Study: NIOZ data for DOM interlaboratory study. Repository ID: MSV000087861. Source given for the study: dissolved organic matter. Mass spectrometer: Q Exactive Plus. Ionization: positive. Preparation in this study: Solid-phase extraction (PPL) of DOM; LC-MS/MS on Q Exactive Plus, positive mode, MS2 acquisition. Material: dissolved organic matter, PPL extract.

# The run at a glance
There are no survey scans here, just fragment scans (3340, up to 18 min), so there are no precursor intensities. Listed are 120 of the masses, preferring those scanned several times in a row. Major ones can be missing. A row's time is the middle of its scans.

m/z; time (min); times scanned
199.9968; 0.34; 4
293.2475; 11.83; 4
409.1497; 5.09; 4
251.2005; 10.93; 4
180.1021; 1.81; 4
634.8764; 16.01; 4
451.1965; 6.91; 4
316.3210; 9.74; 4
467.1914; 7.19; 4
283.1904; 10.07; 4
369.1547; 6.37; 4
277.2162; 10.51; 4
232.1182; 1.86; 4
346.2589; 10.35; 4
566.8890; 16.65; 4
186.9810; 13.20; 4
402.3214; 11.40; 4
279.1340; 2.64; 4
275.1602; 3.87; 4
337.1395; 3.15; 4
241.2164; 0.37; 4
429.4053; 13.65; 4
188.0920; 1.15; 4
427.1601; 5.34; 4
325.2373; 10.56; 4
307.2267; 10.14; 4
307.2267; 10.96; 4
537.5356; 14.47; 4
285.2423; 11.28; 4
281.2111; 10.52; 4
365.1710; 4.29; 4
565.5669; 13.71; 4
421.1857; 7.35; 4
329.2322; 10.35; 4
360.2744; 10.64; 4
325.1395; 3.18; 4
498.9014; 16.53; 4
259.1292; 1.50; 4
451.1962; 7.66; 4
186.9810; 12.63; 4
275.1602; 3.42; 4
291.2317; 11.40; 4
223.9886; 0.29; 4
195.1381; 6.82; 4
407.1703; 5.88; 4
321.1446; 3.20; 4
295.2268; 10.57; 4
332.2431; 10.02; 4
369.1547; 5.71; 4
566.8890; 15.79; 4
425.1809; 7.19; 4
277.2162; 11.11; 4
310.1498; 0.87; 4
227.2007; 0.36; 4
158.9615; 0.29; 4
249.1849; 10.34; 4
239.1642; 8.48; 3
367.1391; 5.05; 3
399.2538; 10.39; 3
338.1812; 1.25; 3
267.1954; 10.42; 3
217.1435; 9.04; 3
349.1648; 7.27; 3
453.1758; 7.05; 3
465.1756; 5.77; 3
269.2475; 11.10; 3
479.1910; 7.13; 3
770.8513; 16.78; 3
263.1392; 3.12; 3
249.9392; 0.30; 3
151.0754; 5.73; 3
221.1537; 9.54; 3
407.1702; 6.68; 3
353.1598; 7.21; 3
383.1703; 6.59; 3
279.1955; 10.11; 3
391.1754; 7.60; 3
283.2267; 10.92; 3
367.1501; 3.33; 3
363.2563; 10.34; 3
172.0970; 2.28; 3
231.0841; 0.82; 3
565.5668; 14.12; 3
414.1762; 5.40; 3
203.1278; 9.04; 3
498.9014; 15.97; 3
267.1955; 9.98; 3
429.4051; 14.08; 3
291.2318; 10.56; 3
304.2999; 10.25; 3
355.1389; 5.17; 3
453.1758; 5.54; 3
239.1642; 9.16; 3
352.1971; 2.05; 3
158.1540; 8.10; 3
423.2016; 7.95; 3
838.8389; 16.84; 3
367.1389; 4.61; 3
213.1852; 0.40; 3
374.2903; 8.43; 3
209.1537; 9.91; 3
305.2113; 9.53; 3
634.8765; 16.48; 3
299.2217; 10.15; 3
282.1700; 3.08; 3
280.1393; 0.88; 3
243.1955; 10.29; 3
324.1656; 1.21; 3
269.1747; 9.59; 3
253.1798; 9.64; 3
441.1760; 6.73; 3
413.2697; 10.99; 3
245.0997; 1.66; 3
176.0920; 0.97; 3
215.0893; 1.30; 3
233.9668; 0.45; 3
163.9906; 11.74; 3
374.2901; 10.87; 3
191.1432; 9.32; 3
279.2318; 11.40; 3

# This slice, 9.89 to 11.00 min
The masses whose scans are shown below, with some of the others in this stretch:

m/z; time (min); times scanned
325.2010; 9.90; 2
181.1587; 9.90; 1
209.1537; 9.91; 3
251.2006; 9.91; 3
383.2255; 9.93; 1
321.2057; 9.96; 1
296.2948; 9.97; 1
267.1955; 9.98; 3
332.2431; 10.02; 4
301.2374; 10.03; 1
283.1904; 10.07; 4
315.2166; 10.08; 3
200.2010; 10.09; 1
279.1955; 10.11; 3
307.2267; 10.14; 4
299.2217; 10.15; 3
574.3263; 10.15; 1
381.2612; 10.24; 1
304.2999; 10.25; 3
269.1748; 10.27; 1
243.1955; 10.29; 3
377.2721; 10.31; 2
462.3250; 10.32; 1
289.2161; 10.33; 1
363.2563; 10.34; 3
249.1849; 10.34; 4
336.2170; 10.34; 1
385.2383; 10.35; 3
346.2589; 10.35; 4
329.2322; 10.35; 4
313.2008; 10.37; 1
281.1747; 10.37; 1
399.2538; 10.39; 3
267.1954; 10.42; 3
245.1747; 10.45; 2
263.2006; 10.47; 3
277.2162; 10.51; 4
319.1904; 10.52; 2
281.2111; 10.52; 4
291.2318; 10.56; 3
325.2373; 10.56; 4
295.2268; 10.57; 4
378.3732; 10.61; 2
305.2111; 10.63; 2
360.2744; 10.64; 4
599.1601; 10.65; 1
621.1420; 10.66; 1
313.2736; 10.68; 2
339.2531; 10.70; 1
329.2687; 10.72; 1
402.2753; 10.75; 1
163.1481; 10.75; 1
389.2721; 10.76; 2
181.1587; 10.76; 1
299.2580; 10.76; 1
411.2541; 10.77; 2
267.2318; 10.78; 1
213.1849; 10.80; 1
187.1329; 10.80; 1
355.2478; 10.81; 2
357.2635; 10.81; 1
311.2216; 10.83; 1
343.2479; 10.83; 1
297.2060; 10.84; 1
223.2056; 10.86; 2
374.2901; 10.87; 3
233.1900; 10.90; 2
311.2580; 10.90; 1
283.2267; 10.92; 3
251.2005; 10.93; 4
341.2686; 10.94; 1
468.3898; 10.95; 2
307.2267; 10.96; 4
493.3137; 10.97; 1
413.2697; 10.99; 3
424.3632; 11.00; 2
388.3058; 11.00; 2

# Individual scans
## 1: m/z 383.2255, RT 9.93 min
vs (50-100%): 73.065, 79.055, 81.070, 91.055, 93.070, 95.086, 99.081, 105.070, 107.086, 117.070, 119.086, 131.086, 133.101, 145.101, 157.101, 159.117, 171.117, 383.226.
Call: Fragments with one fitting formula: 131.086 C10H11+, 119.086 C9H11+, 105.070 C8H9+, 95.086 C7H11+, 73.065 C4H9O+. Candidate ion formulas, none certain: C21H35O4S+, score 0.28. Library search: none.

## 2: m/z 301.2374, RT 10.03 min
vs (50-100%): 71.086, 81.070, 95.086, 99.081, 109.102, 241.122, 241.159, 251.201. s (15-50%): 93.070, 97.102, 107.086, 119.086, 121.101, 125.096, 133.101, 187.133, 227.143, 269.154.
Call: Likely formula C17H32O4 ([M+H]+, ion C17H33O4+). Estimated probability 0.87.

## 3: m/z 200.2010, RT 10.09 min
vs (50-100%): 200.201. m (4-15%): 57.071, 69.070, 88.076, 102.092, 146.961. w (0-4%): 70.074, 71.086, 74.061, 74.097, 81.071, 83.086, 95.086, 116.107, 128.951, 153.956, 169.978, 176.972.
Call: Tentatively Dodecanamide, CCCCCCCCCCCC(N)=O or a related isomer (C12H25NO, [M+H]+). Estimated probability 0.61.

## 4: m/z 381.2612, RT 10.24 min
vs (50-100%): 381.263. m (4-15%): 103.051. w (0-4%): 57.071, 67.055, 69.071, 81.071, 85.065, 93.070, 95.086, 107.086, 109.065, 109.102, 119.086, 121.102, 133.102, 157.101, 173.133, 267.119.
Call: The ion is C20H38NaO5+. Another ion of the same compound would help confirm this. Estimated probability 0.92.

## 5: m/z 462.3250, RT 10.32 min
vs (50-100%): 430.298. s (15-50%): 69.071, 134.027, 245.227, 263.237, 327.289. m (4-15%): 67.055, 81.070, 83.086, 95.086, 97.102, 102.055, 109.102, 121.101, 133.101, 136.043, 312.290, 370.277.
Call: Likely formula C24H47NO5S ([M+H]+, ion C24H48NO5S+). Estimated probability 0.87.

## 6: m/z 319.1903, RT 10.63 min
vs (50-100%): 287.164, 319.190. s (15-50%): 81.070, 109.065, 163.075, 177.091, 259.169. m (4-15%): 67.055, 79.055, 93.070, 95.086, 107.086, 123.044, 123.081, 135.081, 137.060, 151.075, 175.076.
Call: The ion is C19H27O4+. Estimated probability 0.99.

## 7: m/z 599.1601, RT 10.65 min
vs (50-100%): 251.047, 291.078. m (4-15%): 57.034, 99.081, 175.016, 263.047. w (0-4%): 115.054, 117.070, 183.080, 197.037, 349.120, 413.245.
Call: Likely formula C30H32O9P2 ([M+H]+, ion C30H33O9P2+). Estimated probability 0.98.
Possible structures for C30H32O9P2 [M+H]+ (probability): CC(COP(=O)(Oc1ccccc1)Oc1ccccc1)OC(C)COP(=O)(Oc1ccccc1)Oc1ccccc1 11% | O=P(OCCCOCCCOP(=O)(Oc1ccccc1)Oc1ccccc1)(Oc1ccccc1)Oc1ccccc1 (in silico) 6% | CC(COCC(C)OP(=O)(Oc1ccccc1)Oc1ccccc1)OP(=O)(Oc1ccccc1)Oc1ccccc1 (in silico) 4% | other 79%

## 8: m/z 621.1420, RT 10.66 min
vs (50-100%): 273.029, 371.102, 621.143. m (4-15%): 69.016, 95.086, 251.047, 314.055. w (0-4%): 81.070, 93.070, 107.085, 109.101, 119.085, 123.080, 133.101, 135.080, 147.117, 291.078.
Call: Elutes with scan 7, and together they fit one molecule, C30H32O9P2, as [M+H]+ there and [M+Na]+ here. So this ion is probably C30H32NaO9P2+.

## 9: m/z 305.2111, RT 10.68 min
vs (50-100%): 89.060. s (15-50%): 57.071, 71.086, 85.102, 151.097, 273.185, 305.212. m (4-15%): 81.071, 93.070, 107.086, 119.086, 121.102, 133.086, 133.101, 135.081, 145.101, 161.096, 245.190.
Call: The ion is C19H29O3+. Estimated probability 1.00.

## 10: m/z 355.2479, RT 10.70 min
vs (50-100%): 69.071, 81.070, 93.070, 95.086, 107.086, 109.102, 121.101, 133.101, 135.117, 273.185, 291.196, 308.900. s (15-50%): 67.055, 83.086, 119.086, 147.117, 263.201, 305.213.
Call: Likely formula C20H34O5 ([M+H]+, ion C20H35O5+). Estimated probability 0.94.

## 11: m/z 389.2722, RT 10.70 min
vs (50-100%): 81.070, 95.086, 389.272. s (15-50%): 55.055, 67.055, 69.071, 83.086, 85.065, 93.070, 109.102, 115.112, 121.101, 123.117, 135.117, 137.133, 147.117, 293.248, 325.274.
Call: Best formula C21H40O4S as [M+H]+; not identified further.

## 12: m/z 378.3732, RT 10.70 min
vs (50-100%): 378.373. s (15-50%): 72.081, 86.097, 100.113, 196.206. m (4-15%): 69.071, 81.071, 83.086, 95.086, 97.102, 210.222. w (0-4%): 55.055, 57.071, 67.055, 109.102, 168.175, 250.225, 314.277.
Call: Tentative composition C25H48NO+. Estimated probability 0.90.

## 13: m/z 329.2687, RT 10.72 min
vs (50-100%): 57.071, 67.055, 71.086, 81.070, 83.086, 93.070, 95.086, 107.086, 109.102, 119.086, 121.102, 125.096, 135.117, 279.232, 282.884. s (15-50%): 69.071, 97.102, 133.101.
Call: Likely formula C19H36O4 ([M+H]+, ion C19H37O4+). Estimated probability 0.94.

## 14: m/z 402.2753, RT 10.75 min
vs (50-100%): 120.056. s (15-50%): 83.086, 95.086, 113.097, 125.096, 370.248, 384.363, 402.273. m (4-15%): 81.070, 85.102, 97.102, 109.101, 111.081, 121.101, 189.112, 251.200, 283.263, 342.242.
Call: Likely formula C23H35N3O3 ([M+H]+, ion C23H36N3O3+). Estimated probability 0.81.

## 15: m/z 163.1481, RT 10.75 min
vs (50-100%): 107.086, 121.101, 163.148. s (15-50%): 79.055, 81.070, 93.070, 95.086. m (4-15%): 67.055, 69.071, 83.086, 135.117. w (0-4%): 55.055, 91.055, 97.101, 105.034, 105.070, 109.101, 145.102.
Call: The ion is C12H19+. Estimated probability 1.00.

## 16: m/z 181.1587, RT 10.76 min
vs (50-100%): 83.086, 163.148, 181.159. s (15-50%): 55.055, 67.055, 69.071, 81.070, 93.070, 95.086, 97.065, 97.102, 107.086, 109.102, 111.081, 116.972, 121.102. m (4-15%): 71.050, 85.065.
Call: The ion is C12H21O+. Estimated probability 1.00.

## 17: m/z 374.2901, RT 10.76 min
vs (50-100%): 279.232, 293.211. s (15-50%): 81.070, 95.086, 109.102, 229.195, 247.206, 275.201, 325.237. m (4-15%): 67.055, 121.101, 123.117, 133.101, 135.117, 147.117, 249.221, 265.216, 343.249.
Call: Likely formula C20H36O5 ([M+NH4]+, ion C20H40NO5+). Estimated probability 0.98.

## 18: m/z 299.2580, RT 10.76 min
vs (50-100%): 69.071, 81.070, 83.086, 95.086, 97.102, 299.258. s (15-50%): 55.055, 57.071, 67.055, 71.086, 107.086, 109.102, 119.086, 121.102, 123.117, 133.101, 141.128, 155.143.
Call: The ion is C18H35O3+. Estimated probability 1.00.

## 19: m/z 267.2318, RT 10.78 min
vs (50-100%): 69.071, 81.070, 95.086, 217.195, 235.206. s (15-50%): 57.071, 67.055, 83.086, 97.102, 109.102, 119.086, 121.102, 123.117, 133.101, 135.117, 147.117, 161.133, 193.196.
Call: The ion is C17H31O2+. Estimated probability 1.00.

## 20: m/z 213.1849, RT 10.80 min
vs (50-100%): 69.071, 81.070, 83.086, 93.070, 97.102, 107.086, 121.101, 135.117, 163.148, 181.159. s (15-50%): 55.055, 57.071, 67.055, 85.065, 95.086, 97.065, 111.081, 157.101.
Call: The ion is C13H25O2+. Estimated probability 1.00.
Possible structures for C13H26O3 [M+H-H2O]+ (probability): methyl 5-hydroxydodecanoate, CCCCCCCC(O)CCCC(=O)OC 7% | methyl 10-hydroxydodecanoate, CCC(O)CCCCCCCCC(=O)OC 5% | methyl 4-hydroxydodecanoate, CCCCCCCCC(O)CCC(=O)OC 3% | other 85%

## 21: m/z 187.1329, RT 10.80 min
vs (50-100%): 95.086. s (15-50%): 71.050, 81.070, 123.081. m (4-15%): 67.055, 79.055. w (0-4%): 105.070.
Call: The ion is C10H19O3+. Estimated probability 1.00.

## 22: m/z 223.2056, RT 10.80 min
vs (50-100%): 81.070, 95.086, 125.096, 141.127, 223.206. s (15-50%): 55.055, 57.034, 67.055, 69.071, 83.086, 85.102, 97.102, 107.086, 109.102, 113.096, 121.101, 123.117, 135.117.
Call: The ion is C15H27O+. Estimated probability 1.00.

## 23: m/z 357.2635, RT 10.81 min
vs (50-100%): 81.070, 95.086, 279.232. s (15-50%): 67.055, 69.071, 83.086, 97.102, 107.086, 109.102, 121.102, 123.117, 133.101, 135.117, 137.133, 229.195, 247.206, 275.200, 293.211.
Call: Comes out with scan 17, and the two masses fit one molecule, C20H36O5, as [M+NH4]+ there and [M+H]+ here. That would make the ion C20H37O5+.

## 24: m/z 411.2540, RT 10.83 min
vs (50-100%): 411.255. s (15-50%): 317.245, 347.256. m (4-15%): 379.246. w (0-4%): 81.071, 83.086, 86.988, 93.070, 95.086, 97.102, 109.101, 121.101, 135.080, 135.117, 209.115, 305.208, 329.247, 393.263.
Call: Appears at about the same time as scan 11, and the two masses fit one molecule, C21H40O4S, as [M+H]+ there and [M+Na]+ here. Without that clue: Fragments with one fitting formula: 121.101 C9H13+, 109.101 C8H13+, 95.086 C7H11+, 93.070 C7H9+, 81.071 C6H9+. No confident formula. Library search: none.

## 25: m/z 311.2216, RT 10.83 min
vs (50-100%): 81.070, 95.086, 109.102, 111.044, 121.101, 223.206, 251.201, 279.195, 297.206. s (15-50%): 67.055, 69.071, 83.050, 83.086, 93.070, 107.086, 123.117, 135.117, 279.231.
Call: The ion is C18H31O4+. Estimated probability 1.00.

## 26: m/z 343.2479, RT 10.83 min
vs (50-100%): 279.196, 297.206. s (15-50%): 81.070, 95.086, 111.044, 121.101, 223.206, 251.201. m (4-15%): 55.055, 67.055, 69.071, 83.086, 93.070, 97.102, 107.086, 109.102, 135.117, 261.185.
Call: Likely formula C19H34O5 ([M+H]+, ion C19H35O5+). Estimated probability 0.96.

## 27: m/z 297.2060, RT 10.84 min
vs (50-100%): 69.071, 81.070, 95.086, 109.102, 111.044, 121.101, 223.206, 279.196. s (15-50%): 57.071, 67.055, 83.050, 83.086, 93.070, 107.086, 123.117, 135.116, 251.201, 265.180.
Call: The ion is C17H29O4+. Estimated probability 0.94.

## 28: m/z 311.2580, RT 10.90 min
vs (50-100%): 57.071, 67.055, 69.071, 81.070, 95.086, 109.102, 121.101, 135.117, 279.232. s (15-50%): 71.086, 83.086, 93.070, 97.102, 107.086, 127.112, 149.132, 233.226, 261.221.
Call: Mass differences fit CH4O to 279.232. Probably FA 18:2;O methyl ester, C19H34O3, as [M+H]+. Estimated probability 0.76.

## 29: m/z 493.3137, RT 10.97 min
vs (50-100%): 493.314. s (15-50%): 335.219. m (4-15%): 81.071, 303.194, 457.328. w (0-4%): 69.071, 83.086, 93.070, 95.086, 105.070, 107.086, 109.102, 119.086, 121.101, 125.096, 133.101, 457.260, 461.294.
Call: Fragments with one fitting formula: 133.101 C10H13+, 121.101 C9H13+, 109.102 C8H13+, 95.086 C7H11+, 93.070 C7H9+. No confident formula. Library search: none.

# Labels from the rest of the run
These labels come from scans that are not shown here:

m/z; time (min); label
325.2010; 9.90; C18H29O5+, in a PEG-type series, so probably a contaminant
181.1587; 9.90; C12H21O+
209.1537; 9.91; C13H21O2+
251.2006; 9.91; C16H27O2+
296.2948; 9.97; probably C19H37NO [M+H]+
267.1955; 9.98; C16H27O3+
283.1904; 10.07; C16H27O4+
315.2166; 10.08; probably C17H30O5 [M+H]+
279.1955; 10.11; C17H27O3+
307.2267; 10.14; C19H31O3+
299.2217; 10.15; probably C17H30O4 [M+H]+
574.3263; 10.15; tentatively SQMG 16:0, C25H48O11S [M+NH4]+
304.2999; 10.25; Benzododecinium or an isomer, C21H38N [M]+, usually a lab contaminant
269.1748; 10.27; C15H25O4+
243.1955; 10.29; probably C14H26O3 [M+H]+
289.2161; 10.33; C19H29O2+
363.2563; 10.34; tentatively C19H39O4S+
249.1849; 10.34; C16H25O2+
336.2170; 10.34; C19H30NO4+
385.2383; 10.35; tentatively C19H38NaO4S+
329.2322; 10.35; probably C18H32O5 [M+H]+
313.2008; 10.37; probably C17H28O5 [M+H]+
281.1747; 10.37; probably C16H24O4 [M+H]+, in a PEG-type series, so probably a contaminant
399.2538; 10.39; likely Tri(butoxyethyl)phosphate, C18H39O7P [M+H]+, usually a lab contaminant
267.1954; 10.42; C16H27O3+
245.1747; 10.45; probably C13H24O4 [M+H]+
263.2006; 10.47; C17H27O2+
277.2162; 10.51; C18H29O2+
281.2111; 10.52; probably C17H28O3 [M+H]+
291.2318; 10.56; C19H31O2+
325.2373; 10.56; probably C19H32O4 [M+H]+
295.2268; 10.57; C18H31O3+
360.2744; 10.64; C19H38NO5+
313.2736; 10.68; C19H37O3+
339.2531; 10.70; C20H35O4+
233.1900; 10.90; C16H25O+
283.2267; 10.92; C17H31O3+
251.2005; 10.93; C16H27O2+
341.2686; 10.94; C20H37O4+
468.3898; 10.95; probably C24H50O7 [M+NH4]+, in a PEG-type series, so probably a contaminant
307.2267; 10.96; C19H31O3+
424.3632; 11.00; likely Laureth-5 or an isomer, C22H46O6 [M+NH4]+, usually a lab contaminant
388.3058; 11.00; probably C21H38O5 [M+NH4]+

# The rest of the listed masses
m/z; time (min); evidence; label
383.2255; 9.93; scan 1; unknown
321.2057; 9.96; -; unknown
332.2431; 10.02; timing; probably [M+NH4]+ of the molecule that gives 315.2166 (C17H30O5)
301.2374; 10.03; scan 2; probably C17H32O4 [M+H]+
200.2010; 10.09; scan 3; tentatively Dodecanamide or an isomer, C12H25NO [M+H]+, usually a lab contaminant
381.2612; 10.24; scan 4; probably C20H38NaO5+
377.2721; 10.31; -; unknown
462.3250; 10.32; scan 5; probably C24H47NO5S [M+H]+
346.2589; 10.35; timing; probably [M+NH4]+ of the molecule that gives 329.2322 (C18H32O5)
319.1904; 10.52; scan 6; C19H27O4+
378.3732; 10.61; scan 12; tentatively C25H48NO+
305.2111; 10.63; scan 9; C19H29O3+
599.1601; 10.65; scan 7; probably C30H32O9P2 [M+H]+
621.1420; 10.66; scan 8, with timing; probably [M+Na]+ of the molecule that gives 599.1601 (C30H32O9P2)
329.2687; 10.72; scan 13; probably C19H36O4 [M+H]+
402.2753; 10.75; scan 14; probably C23H35N3O3 [M+H]+
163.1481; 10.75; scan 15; C12H19+
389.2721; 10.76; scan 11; probably C21H40O4S [M+H]+
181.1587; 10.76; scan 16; C12H21O+
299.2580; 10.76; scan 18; C18H35O3+
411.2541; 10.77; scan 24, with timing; probably [M+Na]+ of the molecule that gives 389.2721 (C21H40O4S)
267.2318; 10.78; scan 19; C17H31O2+
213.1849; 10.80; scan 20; C13H25O2+
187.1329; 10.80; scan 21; C10H19O3+
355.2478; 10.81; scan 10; probably C20H34O5 [M+H]+
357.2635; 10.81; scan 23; probably C20H36O5 [M+H]+
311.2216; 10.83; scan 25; C18H31O4+
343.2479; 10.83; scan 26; probably C19H34O5 [M+H]+
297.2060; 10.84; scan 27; C17H29O4+
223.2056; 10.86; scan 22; C15H27O+
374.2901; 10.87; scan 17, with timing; probably [M+NH4]+ of the molecule that gives 357.2635 (C20H36O5)
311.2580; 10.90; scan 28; likely FA 18:2;O methyl ester, C19H34O3 [M+H]+
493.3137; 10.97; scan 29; unknown
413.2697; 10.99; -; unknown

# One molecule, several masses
- At 10.08 min, 2 masses probably come from one molecule, C17H30O5: 315.2166 [M+H]+ and 332.2431 [M+NH4]+.
- At 10.35 min, 2 masses probably come from one molecule, C18H32O5: 329.2322 [M+H]+ and 346.2589 [M+NH4]+.
- At 10.65 min, 2 masses probably come from one molecule, C30H32O9P2: 599.1601 [M+H]+ and 621.1420 [M+Na]+.
- At 10.76 min, 2 masses probably come from one molecule, C21H40O4S: 389.2721 [M+H]+ and 411.2541 [M+Na]+.
- At 10.81 min, 2 masses probably come from one molecule, C20H36O5: 357.2635 [M+H]+ and 374.2901 [M+NH4]+.